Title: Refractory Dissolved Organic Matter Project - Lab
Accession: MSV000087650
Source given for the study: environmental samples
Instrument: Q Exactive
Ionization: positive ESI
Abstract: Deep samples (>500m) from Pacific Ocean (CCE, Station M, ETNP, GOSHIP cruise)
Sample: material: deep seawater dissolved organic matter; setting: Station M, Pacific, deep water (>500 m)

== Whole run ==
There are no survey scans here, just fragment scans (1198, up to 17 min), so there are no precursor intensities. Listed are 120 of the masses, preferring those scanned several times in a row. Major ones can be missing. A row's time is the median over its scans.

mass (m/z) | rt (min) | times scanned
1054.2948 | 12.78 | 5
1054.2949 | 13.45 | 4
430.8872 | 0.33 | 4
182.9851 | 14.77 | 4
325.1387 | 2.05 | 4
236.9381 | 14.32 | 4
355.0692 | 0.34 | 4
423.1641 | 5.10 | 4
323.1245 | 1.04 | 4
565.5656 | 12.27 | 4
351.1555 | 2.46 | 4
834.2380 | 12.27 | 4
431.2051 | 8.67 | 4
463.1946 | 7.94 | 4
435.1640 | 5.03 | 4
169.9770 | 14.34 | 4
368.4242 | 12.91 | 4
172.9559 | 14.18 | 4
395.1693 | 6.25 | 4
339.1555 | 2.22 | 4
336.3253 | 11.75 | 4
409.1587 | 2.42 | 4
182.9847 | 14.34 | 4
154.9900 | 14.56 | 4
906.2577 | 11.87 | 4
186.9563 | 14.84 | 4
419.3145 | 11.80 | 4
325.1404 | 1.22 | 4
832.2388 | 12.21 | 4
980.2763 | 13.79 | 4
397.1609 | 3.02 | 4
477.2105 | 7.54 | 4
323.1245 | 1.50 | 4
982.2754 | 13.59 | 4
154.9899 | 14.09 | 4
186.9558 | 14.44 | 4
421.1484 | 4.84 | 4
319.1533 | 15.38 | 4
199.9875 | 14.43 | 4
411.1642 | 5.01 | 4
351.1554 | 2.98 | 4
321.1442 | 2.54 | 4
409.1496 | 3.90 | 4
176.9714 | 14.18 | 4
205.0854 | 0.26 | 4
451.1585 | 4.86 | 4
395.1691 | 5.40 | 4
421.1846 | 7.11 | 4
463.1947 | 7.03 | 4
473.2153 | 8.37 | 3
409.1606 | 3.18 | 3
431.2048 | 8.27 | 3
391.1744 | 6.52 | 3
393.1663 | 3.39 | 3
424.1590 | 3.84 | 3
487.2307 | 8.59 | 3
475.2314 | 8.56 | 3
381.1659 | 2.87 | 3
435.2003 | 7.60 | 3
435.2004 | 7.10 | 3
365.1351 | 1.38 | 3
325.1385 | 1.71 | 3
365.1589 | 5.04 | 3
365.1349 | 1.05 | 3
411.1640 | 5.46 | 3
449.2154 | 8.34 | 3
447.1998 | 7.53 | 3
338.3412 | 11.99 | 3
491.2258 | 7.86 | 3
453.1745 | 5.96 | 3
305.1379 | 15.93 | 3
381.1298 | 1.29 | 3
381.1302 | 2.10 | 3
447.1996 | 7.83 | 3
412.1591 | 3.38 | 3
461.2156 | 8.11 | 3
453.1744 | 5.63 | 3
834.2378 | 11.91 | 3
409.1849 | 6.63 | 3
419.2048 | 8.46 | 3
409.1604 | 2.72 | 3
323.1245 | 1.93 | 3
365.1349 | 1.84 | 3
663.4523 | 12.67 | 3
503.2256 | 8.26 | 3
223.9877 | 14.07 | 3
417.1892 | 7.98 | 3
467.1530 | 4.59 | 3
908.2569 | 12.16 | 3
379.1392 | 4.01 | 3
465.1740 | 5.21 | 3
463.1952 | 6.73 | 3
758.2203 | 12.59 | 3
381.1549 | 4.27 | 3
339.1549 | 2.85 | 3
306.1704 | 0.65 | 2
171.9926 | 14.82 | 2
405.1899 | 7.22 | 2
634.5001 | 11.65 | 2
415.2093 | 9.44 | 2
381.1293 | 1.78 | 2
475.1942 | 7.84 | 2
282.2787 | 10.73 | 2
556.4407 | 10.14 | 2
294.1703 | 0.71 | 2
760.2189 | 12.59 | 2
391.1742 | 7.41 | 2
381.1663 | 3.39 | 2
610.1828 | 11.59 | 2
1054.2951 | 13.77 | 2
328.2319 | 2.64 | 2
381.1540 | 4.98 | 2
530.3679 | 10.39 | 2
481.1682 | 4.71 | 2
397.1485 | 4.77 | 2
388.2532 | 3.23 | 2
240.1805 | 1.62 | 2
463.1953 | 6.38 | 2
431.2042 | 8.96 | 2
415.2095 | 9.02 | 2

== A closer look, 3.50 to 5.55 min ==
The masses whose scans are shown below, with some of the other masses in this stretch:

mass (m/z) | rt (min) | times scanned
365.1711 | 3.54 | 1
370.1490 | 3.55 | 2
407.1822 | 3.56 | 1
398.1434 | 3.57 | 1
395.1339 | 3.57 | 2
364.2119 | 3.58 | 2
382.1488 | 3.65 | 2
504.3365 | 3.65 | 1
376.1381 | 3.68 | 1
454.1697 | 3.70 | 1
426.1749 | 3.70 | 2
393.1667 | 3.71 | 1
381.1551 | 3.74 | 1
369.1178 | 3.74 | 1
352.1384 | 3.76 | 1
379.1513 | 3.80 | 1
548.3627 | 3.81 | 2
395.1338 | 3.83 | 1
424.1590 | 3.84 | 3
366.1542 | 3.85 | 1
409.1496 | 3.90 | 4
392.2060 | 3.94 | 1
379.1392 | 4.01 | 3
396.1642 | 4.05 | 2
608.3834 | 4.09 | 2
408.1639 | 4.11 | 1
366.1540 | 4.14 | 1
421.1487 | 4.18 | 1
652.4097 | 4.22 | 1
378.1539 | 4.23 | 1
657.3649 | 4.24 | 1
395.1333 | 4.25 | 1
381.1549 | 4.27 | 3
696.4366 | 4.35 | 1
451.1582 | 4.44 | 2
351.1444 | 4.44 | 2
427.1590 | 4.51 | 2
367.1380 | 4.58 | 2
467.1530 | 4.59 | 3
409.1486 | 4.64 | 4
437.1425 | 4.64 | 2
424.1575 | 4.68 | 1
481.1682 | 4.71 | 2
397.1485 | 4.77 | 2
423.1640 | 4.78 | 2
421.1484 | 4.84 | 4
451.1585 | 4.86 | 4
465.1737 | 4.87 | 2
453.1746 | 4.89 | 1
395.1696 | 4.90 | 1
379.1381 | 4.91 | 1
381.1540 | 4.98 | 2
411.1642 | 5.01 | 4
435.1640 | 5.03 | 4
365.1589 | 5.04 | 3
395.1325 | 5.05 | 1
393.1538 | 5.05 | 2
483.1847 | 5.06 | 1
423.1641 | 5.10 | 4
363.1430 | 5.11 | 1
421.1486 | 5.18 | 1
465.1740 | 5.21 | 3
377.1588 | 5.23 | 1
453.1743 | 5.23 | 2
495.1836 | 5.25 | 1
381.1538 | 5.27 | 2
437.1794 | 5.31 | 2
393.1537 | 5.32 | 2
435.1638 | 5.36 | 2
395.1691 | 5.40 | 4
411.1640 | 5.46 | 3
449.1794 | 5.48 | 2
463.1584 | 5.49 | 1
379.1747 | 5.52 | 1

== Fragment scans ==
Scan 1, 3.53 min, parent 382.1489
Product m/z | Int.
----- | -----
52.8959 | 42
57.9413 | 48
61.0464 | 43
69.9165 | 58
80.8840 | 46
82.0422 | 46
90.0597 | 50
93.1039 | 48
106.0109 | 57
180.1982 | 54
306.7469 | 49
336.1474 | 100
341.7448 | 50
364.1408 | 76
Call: Ion formula probably C18H24NO8+. Another ion of the same compound would help confirm this.

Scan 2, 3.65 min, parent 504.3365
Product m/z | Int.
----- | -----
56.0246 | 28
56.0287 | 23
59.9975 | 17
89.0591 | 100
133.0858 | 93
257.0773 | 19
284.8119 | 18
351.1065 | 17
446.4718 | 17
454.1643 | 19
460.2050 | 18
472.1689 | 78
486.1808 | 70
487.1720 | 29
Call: Ion formula probably C22H50NO11+. A better scan would help confirm this.

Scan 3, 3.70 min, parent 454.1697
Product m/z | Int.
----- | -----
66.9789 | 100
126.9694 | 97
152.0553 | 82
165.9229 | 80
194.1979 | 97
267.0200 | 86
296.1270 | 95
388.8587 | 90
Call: Ion formula probably C21H28NO10+. Another ion of the same compound would help confirm this.

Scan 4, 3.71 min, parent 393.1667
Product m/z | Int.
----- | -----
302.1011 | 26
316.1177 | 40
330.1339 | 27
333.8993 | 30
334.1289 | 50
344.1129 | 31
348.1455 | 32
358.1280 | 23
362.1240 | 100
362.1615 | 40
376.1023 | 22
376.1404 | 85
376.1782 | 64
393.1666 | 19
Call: Losses from the precursor: NH3 to 376.1404, CH5N to 362.1240, H2O + NH3 to 358.1280, CH3NO to 348.1455.

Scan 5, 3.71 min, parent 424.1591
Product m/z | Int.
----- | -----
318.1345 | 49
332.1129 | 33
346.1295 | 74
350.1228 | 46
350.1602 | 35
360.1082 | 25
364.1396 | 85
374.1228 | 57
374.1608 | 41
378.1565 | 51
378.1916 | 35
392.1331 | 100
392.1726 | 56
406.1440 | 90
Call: Ion formula probably C20H26NO9+.

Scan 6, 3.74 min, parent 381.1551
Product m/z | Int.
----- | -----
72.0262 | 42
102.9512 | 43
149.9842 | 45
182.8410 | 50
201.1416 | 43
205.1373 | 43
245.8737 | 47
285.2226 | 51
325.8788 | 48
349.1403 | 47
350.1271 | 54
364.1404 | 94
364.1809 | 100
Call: Ion formula probably C19H25O8+. A better scan would help confirm this.

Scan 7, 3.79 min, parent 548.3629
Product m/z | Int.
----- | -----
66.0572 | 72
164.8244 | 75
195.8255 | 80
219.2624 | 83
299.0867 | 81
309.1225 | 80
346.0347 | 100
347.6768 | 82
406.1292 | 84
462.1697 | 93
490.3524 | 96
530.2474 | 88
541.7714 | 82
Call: Composition C24H54NO12+; not identified further. A better scan would help confirm this.

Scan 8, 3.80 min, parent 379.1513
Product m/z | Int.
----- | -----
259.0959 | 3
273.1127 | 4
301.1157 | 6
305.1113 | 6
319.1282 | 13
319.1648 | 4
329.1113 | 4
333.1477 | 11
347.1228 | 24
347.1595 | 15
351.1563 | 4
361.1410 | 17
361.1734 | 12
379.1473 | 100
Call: Losses from the precursor: H2O to 361.1410, CO to 351.1563.

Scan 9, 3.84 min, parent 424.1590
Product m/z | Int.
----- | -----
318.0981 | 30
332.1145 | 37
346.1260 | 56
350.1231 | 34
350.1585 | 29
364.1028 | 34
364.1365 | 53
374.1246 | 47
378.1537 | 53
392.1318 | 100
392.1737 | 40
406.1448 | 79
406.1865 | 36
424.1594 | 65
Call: Losses from the precursor: CH4O to 392.1318, CH2O2 to 378.1537, C2H4O2 to 364.1365, C2H2O3 to 350.1585.

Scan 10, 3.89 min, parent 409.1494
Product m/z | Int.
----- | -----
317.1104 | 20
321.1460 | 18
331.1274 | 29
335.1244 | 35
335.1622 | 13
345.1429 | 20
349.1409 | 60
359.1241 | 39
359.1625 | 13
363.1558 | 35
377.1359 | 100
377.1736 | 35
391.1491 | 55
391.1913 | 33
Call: Composition C20H25O9+; not identified further. A better scan would help confirm this.

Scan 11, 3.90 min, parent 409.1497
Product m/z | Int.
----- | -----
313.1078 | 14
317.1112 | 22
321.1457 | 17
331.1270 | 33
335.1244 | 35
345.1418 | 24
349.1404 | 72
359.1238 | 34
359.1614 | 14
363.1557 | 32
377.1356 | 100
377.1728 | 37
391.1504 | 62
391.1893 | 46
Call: Composition C20H25O9+; not identified further. A better scan would help confirm this.

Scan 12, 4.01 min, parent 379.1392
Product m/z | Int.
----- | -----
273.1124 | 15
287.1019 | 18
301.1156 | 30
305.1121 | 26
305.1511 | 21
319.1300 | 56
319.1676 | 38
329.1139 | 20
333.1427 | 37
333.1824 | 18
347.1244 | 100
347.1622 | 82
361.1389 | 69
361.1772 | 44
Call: Composition C19H23O8+; not identified further. A better scan would help confirm this.

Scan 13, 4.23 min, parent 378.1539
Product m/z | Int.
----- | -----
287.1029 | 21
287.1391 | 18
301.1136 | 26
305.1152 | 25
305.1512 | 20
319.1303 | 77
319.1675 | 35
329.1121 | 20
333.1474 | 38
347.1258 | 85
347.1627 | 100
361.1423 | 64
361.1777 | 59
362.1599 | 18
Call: Ion formula probably C19H24NO7+. Much of the strong signal is not assigned to this ion.

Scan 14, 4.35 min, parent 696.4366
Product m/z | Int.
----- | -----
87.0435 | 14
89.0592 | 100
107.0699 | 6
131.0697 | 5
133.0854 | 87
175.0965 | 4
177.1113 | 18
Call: [M+NH4]+ of C30H62O16, probably HO-PEG15-OH, OCCOCCOCCOCCOCCOCCOCCOCCOCCOCCOCCOCCOCCOCCOCCO. Likely class: Organooxygen compounds.
Structure candidates for C30H62O16 [M+NH4]+, most likely first: HO-PEG15-OH, OCCOCCOCCOCCOCCOCCOCCOCCOCCOCCOCCOCCOCCOCCOCCO: 88%; none of these: 12%
Assigned peaks: 87.0435 = C4H7O2+; 89.0592 = C4H9O2+ (piece *CCOCCO); 107.0699 = C4H11O3+ (piece *OCCOCCO); 131.0697 = C6H11O3+; 133.0854 = C6H13O3+ (piece *CCOCCOCCO); 175.0965 = C8H15O4+; 177.1113 = C8H17O4+ (piece *CCOCCOCCOCCO)

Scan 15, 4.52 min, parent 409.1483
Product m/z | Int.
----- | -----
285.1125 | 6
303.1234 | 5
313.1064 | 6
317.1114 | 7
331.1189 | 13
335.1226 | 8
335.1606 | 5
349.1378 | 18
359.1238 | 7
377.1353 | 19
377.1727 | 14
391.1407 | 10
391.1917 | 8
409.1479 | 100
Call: Composition C20H25O9+; not identified further. A better scan would help confirm this.

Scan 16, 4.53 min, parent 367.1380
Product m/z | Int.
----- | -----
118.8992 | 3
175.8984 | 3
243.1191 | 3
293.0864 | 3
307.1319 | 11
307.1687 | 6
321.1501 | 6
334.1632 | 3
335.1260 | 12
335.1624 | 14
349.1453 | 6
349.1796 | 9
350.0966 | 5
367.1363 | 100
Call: Composition C18H23O8+; not identified further. A better scan would help confirm this.

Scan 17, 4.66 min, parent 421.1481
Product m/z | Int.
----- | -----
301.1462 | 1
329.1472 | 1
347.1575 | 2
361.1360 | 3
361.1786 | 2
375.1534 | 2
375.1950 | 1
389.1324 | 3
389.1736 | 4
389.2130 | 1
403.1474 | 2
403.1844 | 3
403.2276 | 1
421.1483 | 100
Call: Ion formula probably C21H25O9+. A better scan would help confirm this.

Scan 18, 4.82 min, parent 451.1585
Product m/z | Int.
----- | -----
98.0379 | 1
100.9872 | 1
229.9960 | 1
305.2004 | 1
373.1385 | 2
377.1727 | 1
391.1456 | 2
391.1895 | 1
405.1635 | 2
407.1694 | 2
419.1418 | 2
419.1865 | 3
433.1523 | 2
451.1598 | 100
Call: Composition C22H27O10+; not identified further. A better scan would help confirm this.

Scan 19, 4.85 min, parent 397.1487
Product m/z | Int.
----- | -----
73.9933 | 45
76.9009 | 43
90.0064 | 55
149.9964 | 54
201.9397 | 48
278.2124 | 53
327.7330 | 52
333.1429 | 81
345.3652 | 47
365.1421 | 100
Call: Composition C19H25O9+; not identified further. A better scan would help confirm this.

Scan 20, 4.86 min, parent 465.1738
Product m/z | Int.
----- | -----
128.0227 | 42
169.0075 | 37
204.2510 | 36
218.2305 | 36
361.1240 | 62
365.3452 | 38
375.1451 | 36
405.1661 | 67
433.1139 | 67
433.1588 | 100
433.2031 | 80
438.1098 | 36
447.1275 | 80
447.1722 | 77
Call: Ion formula probably C23H29O10+. A better scan would help confirm this.

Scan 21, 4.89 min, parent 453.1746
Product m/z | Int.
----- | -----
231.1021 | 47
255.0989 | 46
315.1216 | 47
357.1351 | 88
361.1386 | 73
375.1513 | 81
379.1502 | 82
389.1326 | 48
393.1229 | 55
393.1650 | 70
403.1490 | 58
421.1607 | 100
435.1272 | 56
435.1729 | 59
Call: Ion formula probably C22H29O10+. Another ion of the same compound would help confirm this.

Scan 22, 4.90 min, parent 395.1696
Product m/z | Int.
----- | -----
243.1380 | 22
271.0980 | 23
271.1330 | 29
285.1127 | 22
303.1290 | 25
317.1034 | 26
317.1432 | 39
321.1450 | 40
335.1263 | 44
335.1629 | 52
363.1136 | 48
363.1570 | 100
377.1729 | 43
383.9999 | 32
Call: Composition C20H27O8+; not identified further. A better scan would help confirm this.

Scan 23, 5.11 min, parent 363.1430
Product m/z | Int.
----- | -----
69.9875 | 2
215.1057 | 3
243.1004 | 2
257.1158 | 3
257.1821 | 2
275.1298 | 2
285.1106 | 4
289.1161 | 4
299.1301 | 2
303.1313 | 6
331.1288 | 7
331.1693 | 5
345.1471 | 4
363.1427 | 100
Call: Composition C19H23O7+; not identified further. A better scan would help confirm this.

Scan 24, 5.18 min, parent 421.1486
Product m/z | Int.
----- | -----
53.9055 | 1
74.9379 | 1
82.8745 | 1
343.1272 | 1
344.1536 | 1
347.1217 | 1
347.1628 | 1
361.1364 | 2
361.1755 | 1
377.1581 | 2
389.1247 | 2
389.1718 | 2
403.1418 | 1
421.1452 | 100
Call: Ion formula probably C21H25O9+. A better scan would help confirm this.

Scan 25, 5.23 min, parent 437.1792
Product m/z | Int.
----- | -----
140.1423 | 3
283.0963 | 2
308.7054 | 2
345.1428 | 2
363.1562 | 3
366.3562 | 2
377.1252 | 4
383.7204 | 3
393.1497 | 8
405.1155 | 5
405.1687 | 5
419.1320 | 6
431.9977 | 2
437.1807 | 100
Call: Ion formula probably C22H29O9+. A better scan would help confirm this.

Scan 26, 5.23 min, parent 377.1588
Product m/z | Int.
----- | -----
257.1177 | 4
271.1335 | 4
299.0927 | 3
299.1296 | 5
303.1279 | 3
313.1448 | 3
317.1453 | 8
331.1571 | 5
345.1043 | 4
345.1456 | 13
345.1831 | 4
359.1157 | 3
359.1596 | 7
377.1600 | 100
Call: Ion formula probably C20H25O7+. A better scan would help confirm this.

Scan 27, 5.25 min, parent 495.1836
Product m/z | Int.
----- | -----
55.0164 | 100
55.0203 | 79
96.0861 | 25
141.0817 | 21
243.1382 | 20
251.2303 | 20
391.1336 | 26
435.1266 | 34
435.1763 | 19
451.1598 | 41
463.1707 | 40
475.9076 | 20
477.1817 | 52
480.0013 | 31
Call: Ion formula probably C24H31O11+. A better scan would help confirm this.

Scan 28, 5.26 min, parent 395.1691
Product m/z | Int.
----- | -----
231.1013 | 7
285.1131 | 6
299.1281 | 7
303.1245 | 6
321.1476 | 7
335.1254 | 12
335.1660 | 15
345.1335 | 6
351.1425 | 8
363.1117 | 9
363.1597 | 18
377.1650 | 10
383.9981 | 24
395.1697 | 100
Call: Composition C20H27O8+; not identified further. A better scan would help confirm this.

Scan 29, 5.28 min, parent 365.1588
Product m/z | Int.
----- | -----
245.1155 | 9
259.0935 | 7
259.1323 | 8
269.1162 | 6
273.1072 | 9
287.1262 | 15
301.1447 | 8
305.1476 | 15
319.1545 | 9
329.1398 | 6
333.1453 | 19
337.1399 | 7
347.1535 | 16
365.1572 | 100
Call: Ion C19H25O7+, likely [M+H]+ of C19H24O7; structure open.

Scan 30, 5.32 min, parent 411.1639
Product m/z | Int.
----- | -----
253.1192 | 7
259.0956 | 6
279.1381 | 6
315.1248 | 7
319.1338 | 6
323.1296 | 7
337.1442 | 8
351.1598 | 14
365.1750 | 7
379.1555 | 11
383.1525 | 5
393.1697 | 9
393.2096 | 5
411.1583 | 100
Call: No confident match or formula.

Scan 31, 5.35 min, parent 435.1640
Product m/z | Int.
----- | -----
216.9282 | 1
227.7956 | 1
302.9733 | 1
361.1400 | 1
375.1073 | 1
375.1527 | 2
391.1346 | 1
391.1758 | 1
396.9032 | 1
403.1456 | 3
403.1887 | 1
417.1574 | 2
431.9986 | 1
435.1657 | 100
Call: Ion formula probably C22H27O9+. A better scan would help confirm this.

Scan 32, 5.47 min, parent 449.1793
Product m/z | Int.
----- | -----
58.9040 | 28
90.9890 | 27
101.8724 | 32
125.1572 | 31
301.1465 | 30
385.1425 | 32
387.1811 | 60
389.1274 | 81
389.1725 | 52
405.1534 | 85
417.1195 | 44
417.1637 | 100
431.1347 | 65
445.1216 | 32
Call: Composition C23H29O9+; not identified further. A better scan would help confirm this.

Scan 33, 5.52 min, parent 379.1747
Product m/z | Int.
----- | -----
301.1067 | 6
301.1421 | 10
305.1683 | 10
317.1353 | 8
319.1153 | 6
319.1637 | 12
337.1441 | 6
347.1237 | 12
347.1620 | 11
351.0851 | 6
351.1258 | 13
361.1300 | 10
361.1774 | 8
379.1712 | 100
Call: Composition C20H27O7+; not identified further. A better scan would help confirm this.

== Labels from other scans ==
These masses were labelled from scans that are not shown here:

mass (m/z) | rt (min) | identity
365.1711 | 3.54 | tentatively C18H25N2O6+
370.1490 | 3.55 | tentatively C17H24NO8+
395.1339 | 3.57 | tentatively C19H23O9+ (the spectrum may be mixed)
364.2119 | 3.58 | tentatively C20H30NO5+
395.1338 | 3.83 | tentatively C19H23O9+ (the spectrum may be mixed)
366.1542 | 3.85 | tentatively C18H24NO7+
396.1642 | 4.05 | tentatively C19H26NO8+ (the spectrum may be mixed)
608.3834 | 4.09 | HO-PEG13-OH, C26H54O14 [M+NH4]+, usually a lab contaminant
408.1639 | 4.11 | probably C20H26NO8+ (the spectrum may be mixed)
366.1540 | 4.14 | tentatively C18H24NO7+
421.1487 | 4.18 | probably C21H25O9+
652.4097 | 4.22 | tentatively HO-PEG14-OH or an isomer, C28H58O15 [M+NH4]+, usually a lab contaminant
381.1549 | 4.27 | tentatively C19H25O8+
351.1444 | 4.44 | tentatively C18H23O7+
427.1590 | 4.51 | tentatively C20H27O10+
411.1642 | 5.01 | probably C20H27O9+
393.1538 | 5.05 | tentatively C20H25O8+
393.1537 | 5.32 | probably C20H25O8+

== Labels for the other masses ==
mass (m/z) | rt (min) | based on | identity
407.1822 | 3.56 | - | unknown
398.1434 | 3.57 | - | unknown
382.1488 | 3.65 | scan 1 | tentatively C18H24NO8+
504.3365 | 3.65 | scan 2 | tentatively C22H50NO11+, in a PEG-type series, so probably a contaminant
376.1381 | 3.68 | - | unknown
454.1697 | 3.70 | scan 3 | tentatively C21H28NO10+
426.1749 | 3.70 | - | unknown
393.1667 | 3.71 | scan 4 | unknown
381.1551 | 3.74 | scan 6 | tentatively C19H25O8+
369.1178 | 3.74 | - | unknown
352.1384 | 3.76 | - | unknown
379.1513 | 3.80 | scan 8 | unknown
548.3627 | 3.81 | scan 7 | probably C24H54NO12+, in a PEG-type series, so probably a contaminant
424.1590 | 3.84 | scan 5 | tentatively C20H26NO9+
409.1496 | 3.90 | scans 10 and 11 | probably C20H25O9+
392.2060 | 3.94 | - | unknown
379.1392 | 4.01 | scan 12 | probably C19H23O8+
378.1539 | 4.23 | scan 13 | tentatively C19H24NO7+ (the spectrum may be mixed)
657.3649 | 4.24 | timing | probably [M+Na]+ of the molecule that gives 652.4097 (tentatively HO-PEG14-OH or an isomer), usually a lab contaminant
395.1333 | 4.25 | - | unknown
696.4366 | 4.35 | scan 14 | likely HO-PEG15-OH, C30H62O16 [M+NH4]+, usually a lab contaminant
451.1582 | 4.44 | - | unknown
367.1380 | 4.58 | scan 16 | probably C18H23O8+
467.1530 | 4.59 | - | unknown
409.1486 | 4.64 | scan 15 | probably C20H25O9+
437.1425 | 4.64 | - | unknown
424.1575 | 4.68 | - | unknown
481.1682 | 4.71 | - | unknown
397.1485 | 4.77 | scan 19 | probably C19H25O9+
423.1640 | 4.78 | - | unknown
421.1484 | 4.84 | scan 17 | tentatively C21H25O9+
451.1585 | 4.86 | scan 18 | probably C22H27O10+
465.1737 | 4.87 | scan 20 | tentatively C23H29O10+
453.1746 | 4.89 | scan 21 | tentatively C22H29O10+
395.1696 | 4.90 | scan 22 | probably C20H27O8+
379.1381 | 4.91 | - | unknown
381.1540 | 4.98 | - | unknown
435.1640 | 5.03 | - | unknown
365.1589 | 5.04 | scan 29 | probably C19H24O7 [M+H]+
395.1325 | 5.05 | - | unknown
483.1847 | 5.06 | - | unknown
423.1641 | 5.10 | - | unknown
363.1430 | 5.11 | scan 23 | probably C19H23O7+
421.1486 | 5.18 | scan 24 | tentatively C21H25O9+
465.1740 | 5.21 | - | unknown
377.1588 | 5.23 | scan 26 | tentatively C20H25O7+
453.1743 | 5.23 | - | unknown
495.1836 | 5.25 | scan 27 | tentatively C24H31O11+
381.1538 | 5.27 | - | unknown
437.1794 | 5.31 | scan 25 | tentatively C22H29O9+
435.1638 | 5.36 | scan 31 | tentatively C22H27O9+
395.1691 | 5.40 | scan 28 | probably C20H27O8+
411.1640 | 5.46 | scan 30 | unknown
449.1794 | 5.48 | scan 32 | probably C23H29O9+
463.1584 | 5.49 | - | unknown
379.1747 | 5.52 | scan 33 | probably C20H27O7+

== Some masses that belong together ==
- At 4.22 min, 2 masses probably come from one molecule, tentatively HO-PEG14-OH or an isomer (C28H58O15), usually a lab contaminant: 652.4097 [M+NH4]+ and 657.3649 [M+Na]+.